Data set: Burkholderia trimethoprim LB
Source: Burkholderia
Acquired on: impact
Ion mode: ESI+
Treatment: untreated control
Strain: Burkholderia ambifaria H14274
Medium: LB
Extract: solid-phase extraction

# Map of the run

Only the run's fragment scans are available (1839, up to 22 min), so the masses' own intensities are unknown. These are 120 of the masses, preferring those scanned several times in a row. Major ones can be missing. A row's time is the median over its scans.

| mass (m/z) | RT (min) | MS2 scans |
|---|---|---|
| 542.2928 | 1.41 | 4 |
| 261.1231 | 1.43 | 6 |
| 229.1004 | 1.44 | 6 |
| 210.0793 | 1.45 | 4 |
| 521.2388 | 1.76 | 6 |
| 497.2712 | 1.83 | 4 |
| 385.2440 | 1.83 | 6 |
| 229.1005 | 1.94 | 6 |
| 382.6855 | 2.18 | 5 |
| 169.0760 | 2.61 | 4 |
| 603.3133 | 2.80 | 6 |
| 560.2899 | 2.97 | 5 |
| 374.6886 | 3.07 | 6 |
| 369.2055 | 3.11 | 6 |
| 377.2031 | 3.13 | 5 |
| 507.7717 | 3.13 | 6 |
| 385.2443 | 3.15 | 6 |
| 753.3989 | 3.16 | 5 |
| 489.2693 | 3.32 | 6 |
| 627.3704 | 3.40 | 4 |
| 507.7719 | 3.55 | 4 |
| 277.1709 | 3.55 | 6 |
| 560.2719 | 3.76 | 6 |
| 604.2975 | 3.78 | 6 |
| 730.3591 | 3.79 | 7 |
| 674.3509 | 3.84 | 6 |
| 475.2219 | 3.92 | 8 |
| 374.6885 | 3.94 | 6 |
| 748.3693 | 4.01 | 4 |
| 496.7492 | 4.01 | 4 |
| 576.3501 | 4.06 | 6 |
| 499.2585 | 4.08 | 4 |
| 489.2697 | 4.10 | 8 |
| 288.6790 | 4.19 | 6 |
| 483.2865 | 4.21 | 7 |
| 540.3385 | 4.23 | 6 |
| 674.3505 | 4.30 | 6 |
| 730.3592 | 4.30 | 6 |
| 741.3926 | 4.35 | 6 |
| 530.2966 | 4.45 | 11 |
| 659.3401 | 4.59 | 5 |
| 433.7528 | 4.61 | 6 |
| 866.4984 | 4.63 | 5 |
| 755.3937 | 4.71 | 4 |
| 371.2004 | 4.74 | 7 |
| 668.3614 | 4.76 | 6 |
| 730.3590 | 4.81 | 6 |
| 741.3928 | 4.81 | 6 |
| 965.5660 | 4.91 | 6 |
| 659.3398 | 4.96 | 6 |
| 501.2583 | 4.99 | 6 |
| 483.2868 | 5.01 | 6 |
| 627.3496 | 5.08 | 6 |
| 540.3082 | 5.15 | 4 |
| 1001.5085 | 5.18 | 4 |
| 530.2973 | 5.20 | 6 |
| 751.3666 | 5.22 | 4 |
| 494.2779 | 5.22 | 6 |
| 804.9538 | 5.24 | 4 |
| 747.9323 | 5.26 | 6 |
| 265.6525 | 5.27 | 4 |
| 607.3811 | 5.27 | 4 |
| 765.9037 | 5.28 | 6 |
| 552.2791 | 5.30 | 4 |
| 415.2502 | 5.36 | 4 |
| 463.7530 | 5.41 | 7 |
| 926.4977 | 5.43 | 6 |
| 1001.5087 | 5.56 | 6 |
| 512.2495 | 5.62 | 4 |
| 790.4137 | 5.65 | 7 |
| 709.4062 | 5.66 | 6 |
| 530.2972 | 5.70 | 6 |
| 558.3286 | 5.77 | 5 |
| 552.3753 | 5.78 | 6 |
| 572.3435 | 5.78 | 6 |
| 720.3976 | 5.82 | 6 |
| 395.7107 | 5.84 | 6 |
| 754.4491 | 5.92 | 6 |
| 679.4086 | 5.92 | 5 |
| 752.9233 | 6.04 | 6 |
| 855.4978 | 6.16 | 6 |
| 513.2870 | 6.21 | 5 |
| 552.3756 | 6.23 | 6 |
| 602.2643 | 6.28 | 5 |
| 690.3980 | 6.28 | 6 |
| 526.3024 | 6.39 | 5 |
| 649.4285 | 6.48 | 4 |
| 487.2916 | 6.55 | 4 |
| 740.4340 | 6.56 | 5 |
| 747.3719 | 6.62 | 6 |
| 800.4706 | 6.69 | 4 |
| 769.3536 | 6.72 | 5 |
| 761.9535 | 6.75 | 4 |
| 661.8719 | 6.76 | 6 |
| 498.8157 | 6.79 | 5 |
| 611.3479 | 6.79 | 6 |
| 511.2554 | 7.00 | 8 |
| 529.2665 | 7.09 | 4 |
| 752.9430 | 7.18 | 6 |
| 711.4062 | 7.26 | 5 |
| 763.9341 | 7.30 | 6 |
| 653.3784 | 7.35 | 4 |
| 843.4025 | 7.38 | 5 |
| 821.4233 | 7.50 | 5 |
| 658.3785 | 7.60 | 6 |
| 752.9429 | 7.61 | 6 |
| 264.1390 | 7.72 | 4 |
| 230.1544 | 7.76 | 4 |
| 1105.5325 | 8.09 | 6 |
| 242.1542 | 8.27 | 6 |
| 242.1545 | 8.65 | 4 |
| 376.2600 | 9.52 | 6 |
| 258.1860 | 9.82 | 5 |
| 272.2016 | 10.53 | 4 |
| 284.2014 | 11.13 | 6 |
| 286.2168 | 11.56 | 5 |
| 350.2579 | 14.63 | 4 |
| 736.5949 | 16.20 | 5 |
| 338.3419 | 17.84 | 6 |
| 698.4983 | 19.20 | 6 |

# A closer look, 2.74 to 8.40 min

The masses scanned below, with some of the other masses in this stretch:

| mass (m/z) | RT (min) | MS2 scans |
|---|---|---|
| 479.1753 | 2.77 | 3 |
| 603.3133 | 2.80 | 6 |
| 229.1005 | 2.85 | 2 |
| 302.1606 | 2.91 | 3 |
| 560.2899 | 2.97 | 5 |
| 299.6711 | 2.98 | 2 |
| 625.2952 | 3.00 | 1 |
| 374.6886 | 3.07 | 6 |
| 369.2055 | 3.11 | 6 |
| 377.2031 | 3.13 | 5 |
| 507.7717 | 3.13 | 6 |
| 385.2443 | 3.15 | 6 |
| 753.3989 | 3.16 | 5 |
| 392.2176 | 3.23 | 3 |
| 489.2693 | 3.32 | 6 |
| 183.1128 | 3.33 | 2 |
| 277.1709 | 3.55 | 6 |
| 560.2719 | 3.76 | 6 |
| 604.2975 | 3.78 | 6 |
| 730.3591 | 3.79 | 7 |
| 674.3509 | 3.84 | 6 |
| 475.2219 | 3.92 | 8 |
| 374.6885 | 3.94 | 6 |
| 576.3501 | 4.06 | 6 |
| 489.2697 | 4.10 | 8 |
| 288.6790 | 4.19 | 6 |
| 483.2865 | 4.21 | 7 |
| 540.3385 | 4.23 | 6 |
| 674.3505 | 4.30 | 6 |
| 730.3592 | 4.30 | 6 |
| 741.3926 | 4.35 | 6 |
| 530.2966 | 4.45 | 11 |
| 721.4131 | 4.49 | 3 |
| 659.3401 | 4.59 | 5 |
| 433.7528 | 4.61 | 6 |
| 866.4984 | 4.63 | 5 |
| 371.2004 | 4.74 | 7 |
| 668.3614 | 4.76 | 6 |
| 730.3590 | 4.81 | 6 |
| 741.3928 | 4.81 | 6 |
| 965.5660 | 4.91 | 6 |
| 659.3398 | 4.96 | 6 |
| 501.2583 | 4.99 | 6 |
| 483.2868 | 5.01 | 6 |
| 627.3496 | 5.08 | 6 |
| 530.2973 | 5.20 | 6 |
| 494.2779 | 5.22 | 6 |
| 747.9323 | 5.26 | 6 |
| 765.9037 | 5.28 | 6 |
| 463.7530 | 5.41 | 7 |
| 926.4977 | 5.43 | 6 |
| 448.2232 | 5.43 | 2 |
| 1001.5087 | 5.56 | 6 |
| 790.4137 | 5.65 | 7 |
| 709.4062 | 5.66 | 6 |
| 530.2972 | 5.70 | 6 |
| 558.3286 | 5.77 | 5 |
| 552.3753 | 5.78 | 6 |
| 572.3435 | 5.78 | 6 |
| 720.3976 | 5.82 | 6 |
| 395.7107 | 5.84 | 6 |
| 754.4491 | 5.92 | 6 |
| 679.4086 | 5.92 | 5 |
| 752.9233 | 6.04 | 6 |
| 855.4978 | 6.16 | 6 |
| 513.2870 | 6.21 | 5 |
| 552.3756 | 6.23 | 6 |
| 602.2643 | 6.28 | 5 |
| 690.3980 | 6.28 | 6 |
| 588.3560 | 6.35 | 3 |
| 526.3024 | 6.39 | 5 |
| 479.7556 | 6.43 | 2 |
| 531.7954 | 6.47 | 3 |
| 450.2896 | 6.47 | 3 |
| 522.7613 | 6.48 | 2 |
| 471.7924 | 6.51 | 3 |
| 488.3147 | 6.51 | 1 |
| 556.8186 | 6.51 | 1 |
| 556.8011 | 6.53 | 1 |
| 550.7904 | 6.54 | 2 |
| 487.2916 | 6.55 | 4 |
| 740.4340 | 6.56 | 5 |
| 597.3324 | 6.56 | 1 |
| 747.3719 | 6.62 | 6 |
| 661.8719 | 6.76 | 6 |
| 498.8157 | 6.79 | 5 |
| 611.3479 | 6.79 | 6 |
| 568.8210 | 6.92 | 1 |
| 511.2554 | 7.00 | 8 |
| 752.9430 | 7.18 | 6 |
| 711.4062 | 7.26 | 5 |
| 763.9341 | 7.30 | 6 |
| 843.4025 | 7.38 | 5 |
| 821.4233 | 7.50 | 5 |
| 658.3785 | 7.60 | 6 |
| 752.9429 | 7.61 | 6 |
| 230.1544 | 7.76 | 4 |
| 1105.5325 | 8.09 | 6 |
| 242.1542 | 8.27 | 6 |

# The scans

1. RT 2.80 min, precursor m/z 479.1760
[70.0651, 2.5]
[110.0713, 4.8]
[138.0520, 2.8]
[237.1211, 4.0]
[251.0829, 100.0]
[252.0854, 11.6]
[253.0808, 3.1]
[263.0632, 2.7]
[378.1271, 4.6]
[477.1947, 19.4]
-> Ion formula probably C20H32N4NaO4S2+.
Assigned peaks:
110.0713 C5H8N3+

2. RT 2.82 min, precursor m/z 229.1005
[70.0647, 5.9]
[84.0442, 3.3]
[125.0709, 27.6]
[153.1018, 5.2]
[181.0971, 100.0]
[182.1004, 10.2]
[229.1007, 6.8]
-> [M+H]+ of C10H16N2O2S; a weak lead is cyclo(methionylpropyl), CSCCC1NC(=O)C2CCCN2C1=O or something close to it.
Assigned peaks:
229.1007 precursor
181.0971 C9H13N2O2+ loss of CH4S
153.1018 C8H13N2O+ loss of C2H4OS
125.0709 C6H9N2O+
70.0647 C4H8N+

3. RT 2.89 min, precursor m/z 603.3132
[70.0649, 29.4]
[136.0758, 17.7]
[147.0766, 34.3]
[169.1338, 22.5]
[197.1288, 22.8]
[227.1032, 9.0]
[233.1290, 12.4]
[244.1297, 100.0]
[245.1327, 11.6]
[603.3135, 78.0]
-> Likely CC(C)C(N)C(=O)N1CCCC1C(=O)NC(Cc1ccc(O)cc1)C(=O)N1CCCC1C(=O)NC(CCC(N)=O)C(=O)O or a close isomer (C29H42N6O8, [M+H]+). Likely class: Polypeptides.
Assigned peaks:
603.3135 precursor
244.1297 C10H18N3O4+
233.1290 C13H17N2O2+
197.1288 C10H17N2O2+
169.1338 C9H17N2O+
147.0766 C5H11N2O3+
136.0758 C8H10NO+
70.0649 C4H8N+

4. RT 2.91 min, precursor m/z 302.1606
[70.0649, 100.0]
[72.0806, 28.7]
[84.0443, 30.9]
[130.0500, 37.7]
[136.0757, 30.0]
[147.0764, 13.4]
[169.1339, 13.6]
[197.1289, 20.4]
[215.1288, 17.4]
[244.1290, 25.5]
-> Low-mass fragments fit 130.0500 C5H8NO3+, 84.0443 C4H6NO+, 72.0806 C4H10N+, 70.0649 C4H8N+. Possible markers: 84.0443 (glutamate or glutamine fragment), 70.0649 (proline immonium).

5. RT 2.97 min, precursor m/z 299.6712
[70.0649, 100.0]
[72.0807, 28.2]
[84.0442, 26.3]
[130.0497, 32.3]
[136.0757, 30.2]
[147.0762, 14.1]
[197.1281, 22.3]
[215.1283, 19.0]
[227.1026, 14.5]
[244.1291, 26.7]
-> Low-mass fragments fit 84.0442 C4H6NO+, 72.0807 C4H10N+, 70.0649 C4H8N+. Possible markers: 84.0442 (glutamate or glutamine fragment), 70.0649 (proline immonium).

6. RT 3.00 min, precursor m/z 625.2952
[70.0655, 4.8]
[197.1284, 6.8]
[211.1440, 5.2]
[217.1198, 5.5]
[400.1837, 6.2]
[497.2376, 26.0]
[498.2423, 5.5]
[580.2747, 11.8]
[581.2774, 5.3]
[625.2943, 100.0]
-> Ion formula probably C29H42N6NaO8+. This ion alone may not settle the call.
Assigned peaks:
625.2943 precursor
580.2747 C28H39N5NaO7+ loss of CH3NO
211.1440 C11H19N2O2+
197.1284 C10H17N2O2+
70.0655 C4H8N+

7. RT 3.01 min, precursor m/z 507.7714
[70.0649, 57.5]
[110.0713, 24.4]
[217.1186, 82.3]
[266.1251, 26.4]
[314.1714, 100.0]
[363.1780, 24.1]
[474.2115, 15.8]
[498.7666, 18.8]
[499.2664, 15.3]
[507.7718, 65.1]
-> Low-mass fragments fit 70.0649 C4H8N+. Possible markers: 70.0649 (proline immonium).

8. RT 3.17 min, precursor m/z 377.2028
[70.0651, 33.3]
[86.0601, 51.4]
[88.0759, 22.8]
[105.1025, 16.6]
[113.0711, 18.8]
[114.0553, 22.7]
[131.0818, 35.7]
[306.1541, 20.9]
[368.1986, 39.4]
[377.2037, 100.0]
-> Low-mass fragments fit 114.0553 C5H8NO2+, 113.0711 C5H9N2O+, 105.1025 C4H13N2O+, 88.0759 C4H10NO+, 86.0601 C4H8NO+, 70.0651 C4H8N+. Possible markers: 70.0651 (proline immonium).

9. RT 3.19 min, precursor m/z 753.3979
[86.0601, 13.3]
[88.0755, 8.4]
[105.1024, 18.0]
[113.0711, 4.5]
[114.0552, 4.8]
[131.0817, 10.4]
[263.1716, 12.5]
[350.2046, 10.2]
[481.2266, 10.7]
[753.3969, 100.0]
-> Low-mass fragments fit 114.0552 C5H8NO2+, 113.0711 C5H9N2O+, 105.1024 C4H13N2O+, 88.0755 C4H10NO+, 86.0601 C4H8NO+.

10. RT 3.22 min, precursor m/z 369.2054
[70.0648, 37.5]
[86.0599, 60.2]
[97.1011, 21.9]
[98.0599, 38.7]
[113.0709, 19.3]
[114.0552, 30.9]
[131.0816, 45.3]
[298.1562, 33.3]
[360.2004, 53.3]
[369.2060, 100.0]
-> Low-mass fragments fit 114.0552 C5H8NO2+, 113.0709 C5H9N2O+, 97.1011 C7H13+, 86.0599 C4H8NO+, 70.0648 C4H8N+. Possible markers: 70.0648 (proline immonium).

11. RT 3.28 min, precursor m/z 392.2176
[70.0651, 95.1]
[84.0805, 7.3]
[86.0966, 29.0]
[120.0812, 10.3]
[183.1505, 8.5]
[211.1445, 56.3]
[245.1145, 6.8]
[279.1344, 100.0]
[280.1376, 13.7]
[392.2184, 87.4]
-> [M+H]+ of C20H29N3O5; a weak lead is Ile-Pro-Tyr, CCC(C)C(N)C(=O)N1CCCC1C(=O)NC(Cc1ccc(O)cc1)C(=O)O or something close to it. Likely class: Carboxylic acids and derivatives.
Possible structures for C20H29N3O5 [M+H]+ (probability):
Ile-Pro-Tyr, CCC(C)C(N)C(=O)N1CCCC1C(=O)NC(Cc1ccc(O)cc1)C(=O)O 0.29
Leu-Pro-Tyr, CC(C)CC(N)C(=O)N1CCCC1C(=O)NC(Cc1ccc(O)cc1)C(=O)O 0.15
something else 0.56
Assigned peaks:
392.2184 precursor
279.1344 C14H19N2O4+
245.1145 C10H17N2O5+
211.1445 C11H19N2O2+
86.0966 C5H12N+
84.0805 C5H10N+
70.0651 C4H8N+

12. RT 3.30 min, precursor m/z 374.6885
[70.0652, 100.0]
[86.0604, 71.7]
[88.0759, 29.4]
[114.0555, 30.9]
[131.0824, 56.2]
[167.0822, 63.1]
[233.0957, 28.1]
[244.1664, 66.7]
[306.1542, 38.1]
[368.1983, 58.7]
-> Low-mass fragments fit 114.0555 C5H8NO2+, 88.0759 C4H10NO+, 86.0604 C4H8NO+, 70.0652 C4H8N+. Possible markers: 70.0652 (proline immonium).

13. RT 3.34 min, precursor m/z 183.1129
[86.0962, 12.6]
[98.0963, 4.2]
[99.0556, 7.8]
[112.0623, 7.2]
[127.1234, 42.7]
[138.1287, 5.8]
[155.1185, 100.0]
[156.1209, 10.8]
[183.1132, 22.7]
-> C9H15N2O2+; most likely C9H14N2O2 as [M+H]+. No structure assigned.
Possible structures for C9H14N2O2 [M+H]+ (probability):
Cyclo(dehydroala-Leu), C=C1NC(=O)C(CC(C)C)NC1=O 0.25
Brevibactin B, CC=C1NC(=O)C(C(C)C)NC1=O 0.04
something else 0.71
Assigned peaks:
183.1132 precursor
155.1185 C8H15N2O+ loss of CO
127.1234 C7H15N2+ loss of C2O2
99.0556 C4H7N2O+ loss of C5H8O
98.0963 C6H12N+ loss of C3H3NO2
86.0962 C5H12N+ loss of C4H3NO2

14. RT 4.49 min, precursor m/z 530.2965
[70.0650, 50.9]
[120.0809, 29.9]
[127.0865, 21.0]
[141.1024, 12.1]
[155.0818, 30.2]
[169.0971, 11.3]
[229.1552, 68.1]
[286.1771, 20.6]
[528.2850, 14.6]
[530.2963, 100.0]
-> [M+H]+ of C27H39N5O6; a weak lead is CCC(C)C(NC(=O)C1CCCN1C(=O)CNC(=O)C1CCCN1C(=O)C(N)Cc1ccccc1)C(=O)O or something close to it. Likely class: Polypeptides.
Possible structures for C27H39N5O6 [M+H]+ (probability):
CCC(C)C(NC(=O)C1CCCN1C(=O)CNC(=O)C1CCCN1C(=O)C(N)Cc1ccccc1)C(=O)O 0.26
CC(C)CC(NC(=O)C1CCCN1C(=O)CNC(=O)C1CCCN1C(=O)C(N)Cc1ccccc1)C(=O)O (in silico) 0.06
something else 0.68
Assigned peaks:
530.2963 precursor
286.1771 C13H24N3O4+
229.1552 C11H21N2O3+
169.0971 C8H13N2O2+
155.0818 C7H11N2O2+
141.1024 C7H13N2O+
127.0865 C6H11N2O+
70.0650 C4H8N+

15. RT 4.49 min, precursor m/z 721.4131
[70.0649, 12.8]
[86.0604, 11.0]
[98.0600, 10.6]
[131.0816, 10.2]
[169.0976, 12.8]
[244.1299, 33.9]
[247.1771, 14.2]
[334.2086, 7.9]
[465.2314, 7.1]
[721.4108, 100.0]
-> Low-mass fragments fit 86.0604 C4H8NO+, 70.0649 C4H8N+. Possible markers: 70.0649 (proline immonium).

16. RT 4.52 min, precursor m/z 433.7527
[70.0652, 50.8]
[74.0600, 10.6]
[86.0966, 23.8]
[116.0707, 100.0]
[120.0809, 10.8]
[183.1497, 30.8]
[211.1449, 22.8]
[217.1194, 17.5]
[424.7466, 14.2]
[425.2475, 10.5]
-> Low-mass fragments fit 116.0707 C5H10NO2+, 86.0966 C5H12N+, 74.0600 C3H8NO+, 70.0652 C4H8N+. Possible markers: 86.0966 (leucine or isoleucine immonium), 70.0652 (proline immonium).

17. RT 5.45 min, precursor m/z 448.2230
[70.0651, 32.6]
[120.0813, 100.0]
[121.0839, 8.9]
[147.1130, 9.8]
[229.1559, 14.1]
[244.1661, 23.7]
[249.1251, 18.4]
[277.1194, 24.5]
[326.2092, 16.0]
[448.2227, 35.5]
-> Low-mass fragments fit 70.0651 C4H8N+. Possible markers: 70.0651 (proline immonium). Formula candidates: C26H30N3O4+, score 0.30.

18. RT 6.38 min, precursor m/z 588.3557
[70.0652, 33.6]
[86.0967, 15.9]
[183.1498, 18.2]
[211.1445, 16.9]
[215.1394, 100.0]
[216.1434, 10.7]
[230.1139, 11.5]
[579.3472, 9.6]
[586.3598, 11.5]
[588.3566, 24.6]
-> Low-mass fragments fit 86.0967 C5H12N+, 70.0652 C4H8N+. Possible markers: 86.0967 (leucine or isoleucine immonium), 70.0652 (proline immonium).

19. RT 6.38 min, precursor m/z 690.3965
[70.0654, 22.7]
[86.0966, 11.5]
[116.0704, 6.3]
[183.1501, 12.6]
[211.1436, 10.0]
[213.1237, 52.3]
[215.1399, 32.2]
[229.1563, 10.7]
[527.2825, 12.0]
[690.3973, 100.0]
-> Low-mass fragments fit 116.0704 C5H10NO2+, 86.0966 C5H12N+, 70.0654 C4H8N+. Possible markers: 86.0966 (leucine or isoleucine immonium), 70.0654 (proline immonium).

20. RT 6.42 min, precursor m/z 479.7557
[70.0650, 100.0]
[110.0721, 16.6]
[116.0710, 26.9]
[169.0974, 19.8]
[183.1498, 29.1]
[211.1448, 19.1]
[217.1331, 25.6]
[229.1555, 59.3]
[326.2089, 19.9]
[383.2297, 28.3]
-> Low-mass fragments fit 116.0710 C5H10NO2+, 70.0650 C4H8N+. Possible markers: 70.0650 (proline immonium).

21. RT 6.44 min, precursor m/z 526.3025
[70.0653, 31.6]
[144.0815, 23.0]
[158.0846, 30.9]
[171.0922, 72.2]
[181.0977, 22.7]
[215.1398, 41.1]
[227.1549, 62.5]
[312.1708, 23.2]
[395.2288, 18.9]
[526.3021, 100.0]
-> Ion formula probably C28H40N5O5+.
Possible structures for C28H39N5O5 [M+H]+ (probability):
CC(C)CC1NC(C(=O)NCC(=O)N2CCCC2C(=O)NC(C(=O)O)C(C)C)Cc2c[nH]c3cccc1c23 (in silico) 0.11
something else 0.89
Assigned peaks:
526.3021 precursor
395.2288 C19H31N4O5+
312.1708 C18H22N3O2+
227.1549 C15H19N2+
215.1398 C10H19N2O3+
181.0977 C9H13N2O2+
171.0922 C11H11N2+
158.0846 C10H10N2+•
144.0815 C10H10N+
70.0653 C4H8N+

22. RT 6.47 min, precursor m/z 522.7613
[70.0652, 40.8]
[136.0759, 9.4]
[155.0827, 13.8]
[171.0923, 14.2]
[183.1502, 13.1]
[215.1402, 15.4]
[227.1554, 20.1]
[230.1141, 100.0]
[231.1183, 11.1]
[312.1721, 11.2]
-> Low-mass fragments fit 70.0652 C4H8N+. Possible markers: 70.0652 (proline immonium).

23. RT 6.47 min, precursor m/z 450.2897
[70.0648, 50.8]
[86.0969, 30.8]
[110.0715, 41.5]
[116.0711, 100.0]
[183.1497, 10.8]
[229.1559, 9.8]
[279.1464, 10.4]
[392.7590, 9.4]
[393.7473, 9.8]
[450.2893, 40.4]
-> Low-mass fragments fit 116.0711 C5H10NO2+, 86.0969 C5H12N+, 70.0648 C4H8N+. Possible markers: 86.0969 (leucine or isoleucine immonium), 70.0648 (proline immonium).

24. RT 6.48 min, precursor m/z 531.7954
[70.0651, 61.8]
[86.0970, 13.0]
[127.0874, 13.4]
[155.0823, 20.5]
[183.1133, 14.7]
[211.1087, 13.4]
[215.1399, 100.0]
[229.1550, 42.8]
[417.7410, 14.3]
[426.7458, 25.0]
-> Low-mass fragments fit 127.0874 C6H11N2O+, 86.0970 C5H12N+, 70.0651 C4H8N+. Possible markers: 70.0651 (proline immonium).

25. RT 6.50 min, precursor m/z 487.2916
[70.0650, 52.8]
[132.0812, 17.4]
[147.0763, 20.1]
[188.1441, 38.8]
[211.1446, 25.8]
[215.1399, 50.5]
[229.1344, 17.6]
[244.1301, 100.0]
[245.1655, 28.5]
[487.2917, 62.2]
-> C26H39N4O5+; most likely C26H38N4O5 as [M+H]+. No structure assigned. This scan alone may not settle the call.
Assigned peaks:
487.2917 precursor
245.1655 C15H21N2O+
244.1301 C10H18N3O4+
229.1344 C14H17N2O+
215.1399 C10H19N2O3+
211.1446 C11H19N2O2+
188.1441 C13H18N+
147.0763 C5H11N2O3+
132.0812 C9H10N+
70.0650 C4H8N+

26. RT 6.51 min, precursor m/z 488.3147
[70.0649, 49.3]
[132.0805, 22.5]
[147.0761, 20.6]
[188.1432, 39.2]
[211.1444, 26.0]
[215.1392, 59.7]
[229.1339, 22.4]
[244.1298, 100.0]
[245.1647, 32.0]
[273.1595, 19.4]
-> Low-mass fragments fit 147.0761 C5H11N2O3+, 132.0805 C9H10N+, 70.0649 C4H8N+. Possible markers: 70.0649 (proline immonium).

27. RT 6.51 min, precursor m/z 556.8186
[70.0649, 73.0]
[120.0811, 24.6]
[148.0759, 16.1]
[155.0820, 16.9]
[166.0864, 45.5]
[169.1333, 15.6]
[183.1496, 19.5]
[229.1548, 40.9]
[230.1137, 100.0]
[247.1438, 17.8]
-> Low-mass fragments fit 70.0649 C4H8N+. Possible markers: 70.0649 (proline immonium).

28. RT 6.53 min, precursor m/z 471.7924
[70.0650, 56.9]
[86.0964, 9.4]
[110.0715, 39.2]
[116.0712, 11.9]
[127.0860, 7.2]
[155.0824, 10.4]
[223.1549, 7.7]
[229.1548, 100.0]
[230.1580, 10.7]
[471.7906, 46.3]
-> Low-mass fragments fit 116.0712 C5H10NO2+, 86.0964 C5H12N+, 70.0650 C4H8N+. Possible markers: 70.0650 (proline immonium).

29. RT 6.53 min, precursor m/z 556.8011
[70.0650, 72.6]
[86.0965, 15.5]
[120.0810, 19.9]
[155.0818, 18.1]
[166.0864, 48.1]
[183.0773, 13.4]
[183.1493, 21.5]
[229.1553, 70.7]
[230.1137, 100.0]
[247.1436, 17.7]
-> Low-mass fragments fit 86.0965 C5H12N+, 70.0650 C4H8N+. Possible markers: 86.0965 (leucine or isoleucine immonium), 70.0650 (proline immonium).

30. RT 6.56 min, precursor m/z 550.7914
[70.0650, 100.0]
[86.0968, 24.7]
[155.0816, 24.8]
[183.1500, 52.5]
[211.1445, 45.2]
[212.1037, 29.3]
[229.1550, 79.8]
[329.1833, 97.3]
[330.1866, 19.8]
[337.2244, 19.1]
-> Low-mass fragments fit 86.0968 C5H12N+, 70.0650 C4H8N+. Possible markers: 86.0968 (leucine or isoleucine immonium), 70.0650 (proline immonium).

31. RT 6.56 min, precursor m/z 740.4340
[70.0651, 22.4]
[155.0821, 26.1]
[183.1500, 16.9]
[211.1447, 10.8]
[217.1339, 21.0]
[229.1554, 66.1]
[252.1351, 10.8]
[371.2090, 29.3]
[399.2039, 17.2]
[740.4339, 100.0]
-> Ion formula probably C38H58N7O8+.
Assigned peaks:
740.4339 precursor
252.1351 C12H18N3O3+
229.1554 C11H21N2O3+
217.1339 C13H17N2O+
211.1447 C11H19N2O2+
155.0821 C7H11N2O2+
70.0651 C4H8N+

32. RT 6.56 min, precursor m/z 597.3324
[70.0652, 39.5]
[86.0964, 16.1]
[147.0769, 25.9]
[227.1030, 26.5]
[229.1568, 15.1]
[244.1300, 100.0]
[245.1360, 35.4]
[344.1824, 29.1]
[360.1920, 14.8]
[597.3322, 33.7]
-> Low-mass fragments fit 86.0964 C5H12N+, 70.0652 C4H8N+. Possible markers: 86.0964 (leucine or isoleucine immonium), 70.0652 (proline immonium).

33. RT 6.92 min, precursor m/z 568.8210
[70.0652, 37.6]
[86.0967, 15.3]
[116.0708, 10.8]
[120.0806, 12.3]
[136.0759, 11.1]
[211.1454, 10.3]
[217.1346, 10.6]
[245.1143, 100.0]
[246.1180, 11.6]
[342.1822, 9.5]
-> Low-mass fragments fit 116.0708 C5H10NO2+, 86.0967 C5H12N+, 70.0652 C4H8N+. Possible markers: 86.0967 (leucine or isoleucine immonium), 70.0652 (proline immonium).

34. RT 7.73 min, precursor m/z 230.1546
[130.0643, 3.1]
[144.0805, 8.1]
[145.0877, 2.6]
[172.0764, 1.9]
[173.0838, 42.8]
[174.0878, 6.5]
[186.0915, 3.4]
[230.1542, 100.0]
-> The ion is C15H20NO+. Likely class: Quinolines and derivatives.
Assigned peaks:
230.1542 precursor
186.0915 C12H12NO+ loss of C3H8
173.0838 C11H11NO+•
172.0764 C11H10NO+ loss of C4H10
144.0805 C10H10N+ loss of C5H10O
130.0643 C9H8N+

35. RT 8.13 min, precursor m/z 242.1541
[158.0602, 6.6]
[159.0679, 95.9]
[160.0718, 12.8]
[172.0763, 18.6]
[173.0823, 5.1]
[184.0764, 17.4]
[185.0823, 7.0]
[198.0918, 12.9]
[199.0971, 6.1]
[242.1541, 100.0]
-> The ion is C16H20NO+. Likely class: Quinolines and derivatives.
Assigned peaks:
242.1541 precursor
198.0918 C13H12NO+ loss of C3H8
184.0764 C12H10NO+ loss of C4H10
172.0763 C11H10NO+ loss of C5H10
159.0679 C10H9NO+•
158.0602 C10H8NO+ loss of C6H12

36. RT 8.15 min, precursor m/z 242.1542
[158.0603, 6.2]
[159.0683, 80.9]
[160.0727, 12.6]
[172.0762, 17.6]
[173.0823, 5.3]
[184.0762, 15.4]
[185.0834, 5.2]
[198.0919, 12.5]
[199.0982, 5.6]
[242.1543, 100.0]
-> Neutral formula C16H19NO ([M+H]+); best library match 2-(hept-2-en-1-yl)quinolin-4(1H)-one, SMILES CCCCC=CCc1cc(=O)c2ccccc2[nH]1. Belongs to Quinolines and derivatives.
Assigned peaks:
242.1543 precursor
198.0919 C13H12NO+ loss of C3H8
184.0762 C12H10NO+ (piece *C=CCc1cc(=O)c2ccccc2[nH]1)
172.0762 C11H10NO+ loss of C5H10
159.0683 C10H9NO+•
158.0603 C10H8NO+ (piece *Cc1cc(=O)c2ccccc2[nH]1)

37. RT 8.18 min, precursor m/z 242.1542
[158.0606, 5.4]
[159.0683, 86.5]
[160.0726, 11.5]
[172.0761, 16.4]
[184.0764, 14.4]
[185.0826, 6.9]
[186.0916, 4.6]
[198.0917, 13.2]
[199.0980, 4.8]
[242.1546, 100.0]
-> [M+H]+ of 2-(hept-2-en-1-yl)quinolin-4(1H)-one (C16H19NO); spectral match. CCCCC=CCc1cc(=O)c2ccccc2[nH]1.
Assigned peaks:
242.1546 precursor
198.0917 C13H12NO+ loss of C3H8
186.0916 C12H12NO+ (piece *C=CCc1cc(=O)c2ccccc2[nH]1)
184.0764 C12H10NO+ (piece *C=CCc1cc(=O)c2ccccc2[nH]1)
172.0761 C11H10NO+ loss of C5H10
159.0683 C10H9NO+•
158.0606 C10H8NO+ (piece *Cc1cc(=O)c2ccccc2[nH]1)

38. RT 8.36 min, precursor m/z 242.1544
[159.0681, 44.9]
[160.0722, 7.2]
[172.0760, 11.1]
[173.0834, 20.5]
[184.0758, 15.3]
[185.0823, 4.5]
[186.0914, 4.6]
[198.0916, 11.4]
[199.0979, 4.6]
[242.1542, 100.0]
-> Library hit: 2-(hept-2-en-1-yl)quinolin-4(1H)-one; C16H19NO; [M+H]+; CCCCC=CCc1cc(=O)c2ccccc2[nH]1.
Assigned peaks:
242.1542 precursor
198.0916 C13H12NO+ loss of C3H8
186.0914 C12H12NO+ (piece *C=CCc1cc(=O)c2ccccc2[nH]1)
184.0758 C12H10NO+ (piece *C=CCc1cc(=O)c2ccccc2[nH]1)
173.0834 C11H11NO+•
172.0760 C11H10NO+ loss of C5H10
159.0681 C10H9NO+•

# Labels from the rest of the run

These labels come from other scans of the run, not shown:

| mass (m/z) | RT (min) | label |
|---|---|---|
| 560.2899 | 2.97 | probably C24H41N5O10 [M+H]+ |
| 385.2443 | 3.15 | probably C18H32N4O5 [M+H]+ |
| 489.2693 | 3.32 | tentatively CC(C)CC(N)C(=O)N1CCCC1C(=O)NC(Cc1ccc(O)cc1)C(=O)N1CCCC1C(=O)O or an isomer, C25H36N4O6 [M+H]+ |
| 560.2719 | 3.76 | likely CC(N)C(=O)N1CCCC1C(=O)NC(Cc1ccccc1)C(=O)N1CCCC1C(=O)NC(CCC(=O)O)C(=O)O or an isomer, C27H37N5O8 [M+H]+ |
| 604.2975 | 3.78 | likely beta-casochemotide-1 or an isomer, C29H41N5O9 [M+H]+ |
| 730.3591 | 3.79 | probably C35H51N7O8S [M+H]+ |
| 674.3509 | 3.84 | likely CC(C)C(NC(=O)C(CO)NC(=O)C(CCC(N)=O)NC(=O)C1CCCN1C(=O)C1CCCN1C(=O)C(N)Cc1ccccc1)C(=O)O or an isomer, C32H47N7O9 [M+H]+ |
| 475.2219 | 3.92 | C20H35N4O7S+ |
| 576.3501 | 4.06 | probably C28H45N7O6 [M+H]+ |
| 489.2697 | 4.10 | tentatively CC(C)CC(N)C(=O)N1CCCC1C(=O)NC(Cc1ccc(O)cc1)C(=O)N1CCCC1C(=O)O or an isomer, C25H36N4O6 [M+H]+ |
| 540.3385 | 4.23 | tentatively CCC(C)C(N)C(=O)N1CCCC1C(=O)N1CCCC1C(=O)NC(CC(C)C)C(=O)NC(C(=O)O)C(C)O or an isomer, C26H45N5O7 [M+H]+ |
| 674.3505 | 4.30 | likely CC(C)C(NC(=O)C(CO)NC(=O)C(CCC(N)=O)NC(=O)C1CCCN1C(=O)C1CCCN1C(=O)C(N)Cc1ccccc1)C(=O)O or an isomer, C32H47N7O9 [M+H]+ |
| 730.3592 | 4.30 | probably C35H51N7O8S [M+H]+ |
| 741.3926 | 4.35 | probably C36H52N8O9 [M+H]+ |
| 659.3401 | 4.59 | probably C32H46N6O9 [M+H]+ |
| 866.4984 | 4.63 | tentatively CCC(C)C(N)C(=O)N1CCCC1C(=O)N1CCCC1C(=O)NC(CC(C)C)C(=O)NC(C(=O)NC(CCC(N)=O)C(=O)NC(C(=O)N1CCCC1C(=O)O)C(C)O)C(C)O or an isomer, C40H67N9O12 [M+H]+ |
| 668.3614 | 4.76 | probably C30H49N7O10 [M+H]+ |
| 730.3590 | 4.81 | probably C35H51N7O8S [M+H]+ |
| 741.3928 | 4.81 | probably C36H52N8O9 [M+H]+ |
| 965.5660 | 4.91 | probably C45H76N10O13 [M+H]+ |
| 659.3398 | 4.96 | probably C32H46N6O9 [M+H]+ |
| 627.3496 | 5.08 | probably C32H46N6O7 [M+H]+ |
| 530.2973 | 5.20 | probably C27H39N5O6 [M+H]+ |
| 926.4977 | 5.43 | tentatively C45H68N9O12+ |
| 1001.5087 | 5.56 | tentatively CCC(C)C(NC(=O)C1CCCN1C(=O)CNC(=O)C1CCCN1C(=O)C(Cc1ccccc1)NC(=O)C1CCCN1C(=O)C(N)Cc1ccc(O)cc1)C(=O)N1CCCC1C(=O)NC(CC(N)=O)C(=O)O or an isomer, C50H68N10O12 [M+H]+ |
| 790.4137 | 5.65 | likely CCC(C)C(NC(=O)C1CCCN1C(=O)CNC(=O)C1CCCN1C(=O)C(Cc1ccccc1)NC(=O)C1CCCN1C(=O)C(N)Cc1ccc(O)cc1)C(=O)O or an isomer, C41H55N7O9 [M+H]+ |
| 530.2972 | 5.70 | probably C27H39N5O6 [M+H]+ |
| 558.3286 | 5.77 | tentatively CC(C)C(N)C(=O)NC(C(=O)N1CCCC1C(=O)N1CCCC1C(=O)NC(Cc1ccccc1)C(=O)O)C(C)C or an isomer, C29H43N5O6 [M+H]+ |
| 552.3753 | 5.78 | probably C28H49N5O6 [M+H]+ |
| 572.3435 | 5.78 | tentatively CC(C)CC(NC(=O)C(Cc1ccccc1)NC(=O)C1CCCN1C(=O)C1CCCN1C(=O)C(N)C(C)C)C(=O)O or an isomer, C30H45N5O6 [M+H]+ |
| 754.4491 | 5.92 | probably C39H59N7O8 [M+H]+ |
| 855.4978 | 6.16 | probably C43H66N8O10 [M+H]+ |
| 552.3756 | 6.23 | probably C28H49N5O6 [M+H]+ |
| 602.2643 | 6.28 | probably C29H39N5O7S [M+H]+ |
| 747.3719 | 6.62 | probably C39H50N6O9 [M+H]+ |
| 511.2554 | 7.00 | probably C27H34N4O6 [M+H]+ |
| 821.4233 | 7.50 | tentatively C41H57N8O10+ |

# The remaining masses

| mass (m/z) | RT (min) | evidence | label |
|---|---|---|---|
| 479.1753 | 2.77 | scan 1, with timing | probably [2M+Na]+ of the molecule that gives 229.1005 (tentatively cyclo(methionylpropyl) or an isomer) |
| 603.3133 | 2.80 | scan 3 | likely CC(C)C(N)C(=O)N1CCCC1C(=O)NC(Cc1ccc(O)cc1)C(=O)N1CCCC1C(=O)NC(CCC(N)=O)C(=O)O or an isomer, C29H42N6O8 [M+H]+ |
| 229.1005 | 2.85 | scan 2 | tentatively cyclo(methionylpropyl) or an isomer, C10H16N2O2S [M+H]+ |
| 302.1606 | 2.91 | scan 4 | unlabelled |
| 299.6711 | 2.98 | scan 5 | unlabelled |
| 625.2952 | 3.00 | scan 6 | tentatively C29H42N6NaO8+ |
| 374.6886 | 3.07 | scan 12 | unlabelled |
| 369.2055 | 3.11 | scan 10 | unlabelled |
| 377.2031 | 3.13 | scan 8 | unlabelled |
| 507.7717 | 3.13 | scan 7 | unlabelled |
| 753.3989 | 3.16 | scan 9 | unlabelled |
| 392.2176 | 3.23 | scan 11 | tentatively Ile-Pro-Tyr or an isomer, C20H29N3O5 [M+H]+ |
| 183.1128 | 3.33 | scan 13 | probably C9H14N2O2 [M+H]+ |
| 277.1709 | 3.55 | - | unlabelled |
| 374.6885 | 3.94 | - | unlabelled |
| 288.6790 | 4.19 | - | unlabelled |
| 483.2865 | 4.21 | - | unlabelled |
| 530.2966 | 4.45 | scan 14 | tentatively CCC(C)C(NC(=O)C1CCCN1C(=O)CNC(=O)C1CCCN1C(=O)C(N)Cc1ccccc1)C(=O)O or an isomer, C27H39N5O6 [M+H]+ |
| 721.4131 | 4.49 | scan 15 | unlabelled |
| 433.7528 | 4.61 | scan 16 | unlabelled |
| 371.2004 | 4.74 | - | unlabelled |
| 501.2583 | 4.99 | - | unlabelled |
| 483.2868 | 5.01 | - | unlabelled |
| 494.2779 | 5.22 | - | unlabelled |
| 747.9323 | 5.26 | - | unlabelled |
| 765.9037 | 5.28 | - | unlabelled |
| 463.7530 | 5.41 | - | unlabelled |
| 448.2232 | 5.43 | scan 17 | unlabelled |
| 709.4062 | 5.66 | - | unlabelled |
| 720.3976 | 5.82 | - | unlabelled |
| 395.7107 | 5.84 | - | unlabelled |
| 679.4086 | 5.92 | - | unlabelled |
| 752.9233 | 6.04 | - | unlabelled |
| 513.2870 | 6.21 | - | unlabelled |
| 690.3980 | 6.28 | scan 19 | unlabelled |
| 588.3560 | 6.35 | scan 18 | unlabelled |
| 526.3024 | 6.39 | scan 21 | tentatively C28H40N5O5+ |
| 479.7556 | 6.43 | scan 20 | unlabelled |
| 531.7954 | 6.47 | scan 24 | unlabelled |
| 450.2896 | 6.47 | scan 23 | unlabelled |
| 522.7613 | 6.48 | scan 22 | unlabelled |
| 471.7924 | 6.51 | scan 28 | unlabelled |
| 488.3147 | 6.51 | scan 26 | unlabelled |
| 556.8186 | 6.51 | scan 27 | unlabelled |
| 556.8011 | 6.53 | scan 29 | unlabelled |
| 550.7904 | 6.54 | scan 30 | unlabelled |
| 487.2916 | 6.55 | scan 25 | probably C26H38N4O5 [M+H]+ |
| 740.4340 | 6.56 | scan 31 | tentatively C38H58N7O8+ |
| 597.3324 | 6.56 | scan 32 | unlabelled |
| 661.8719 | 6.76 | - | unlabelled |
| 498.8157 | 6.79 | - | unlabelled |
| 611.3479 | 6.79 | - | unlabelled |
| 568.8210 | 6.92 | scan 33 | unlabelled |
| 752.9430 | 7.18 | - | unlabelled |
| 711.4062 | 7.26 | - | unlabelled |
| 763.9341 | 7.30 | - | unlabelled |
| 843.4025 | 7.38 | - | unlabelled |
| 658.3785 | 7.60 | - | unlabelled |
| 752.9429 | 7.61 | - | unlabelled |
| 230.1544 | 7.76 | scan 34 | C15H20NO+ |
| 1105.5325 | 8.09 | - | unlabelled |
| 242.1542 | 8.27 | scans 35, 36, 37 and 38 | putatively 2-(hept-2-en-1-yl)quinolin-4(1H)-one, C16H19NO [M+H]+ |

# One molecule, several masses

- At 2.85 min, 2 masses probably come from one molecule, tentatively cyclo(methionylpropyl) or an isomer (C10H16N2O2S): 229.1005 [M+H]+ and 479.1753 [2M+Na]+.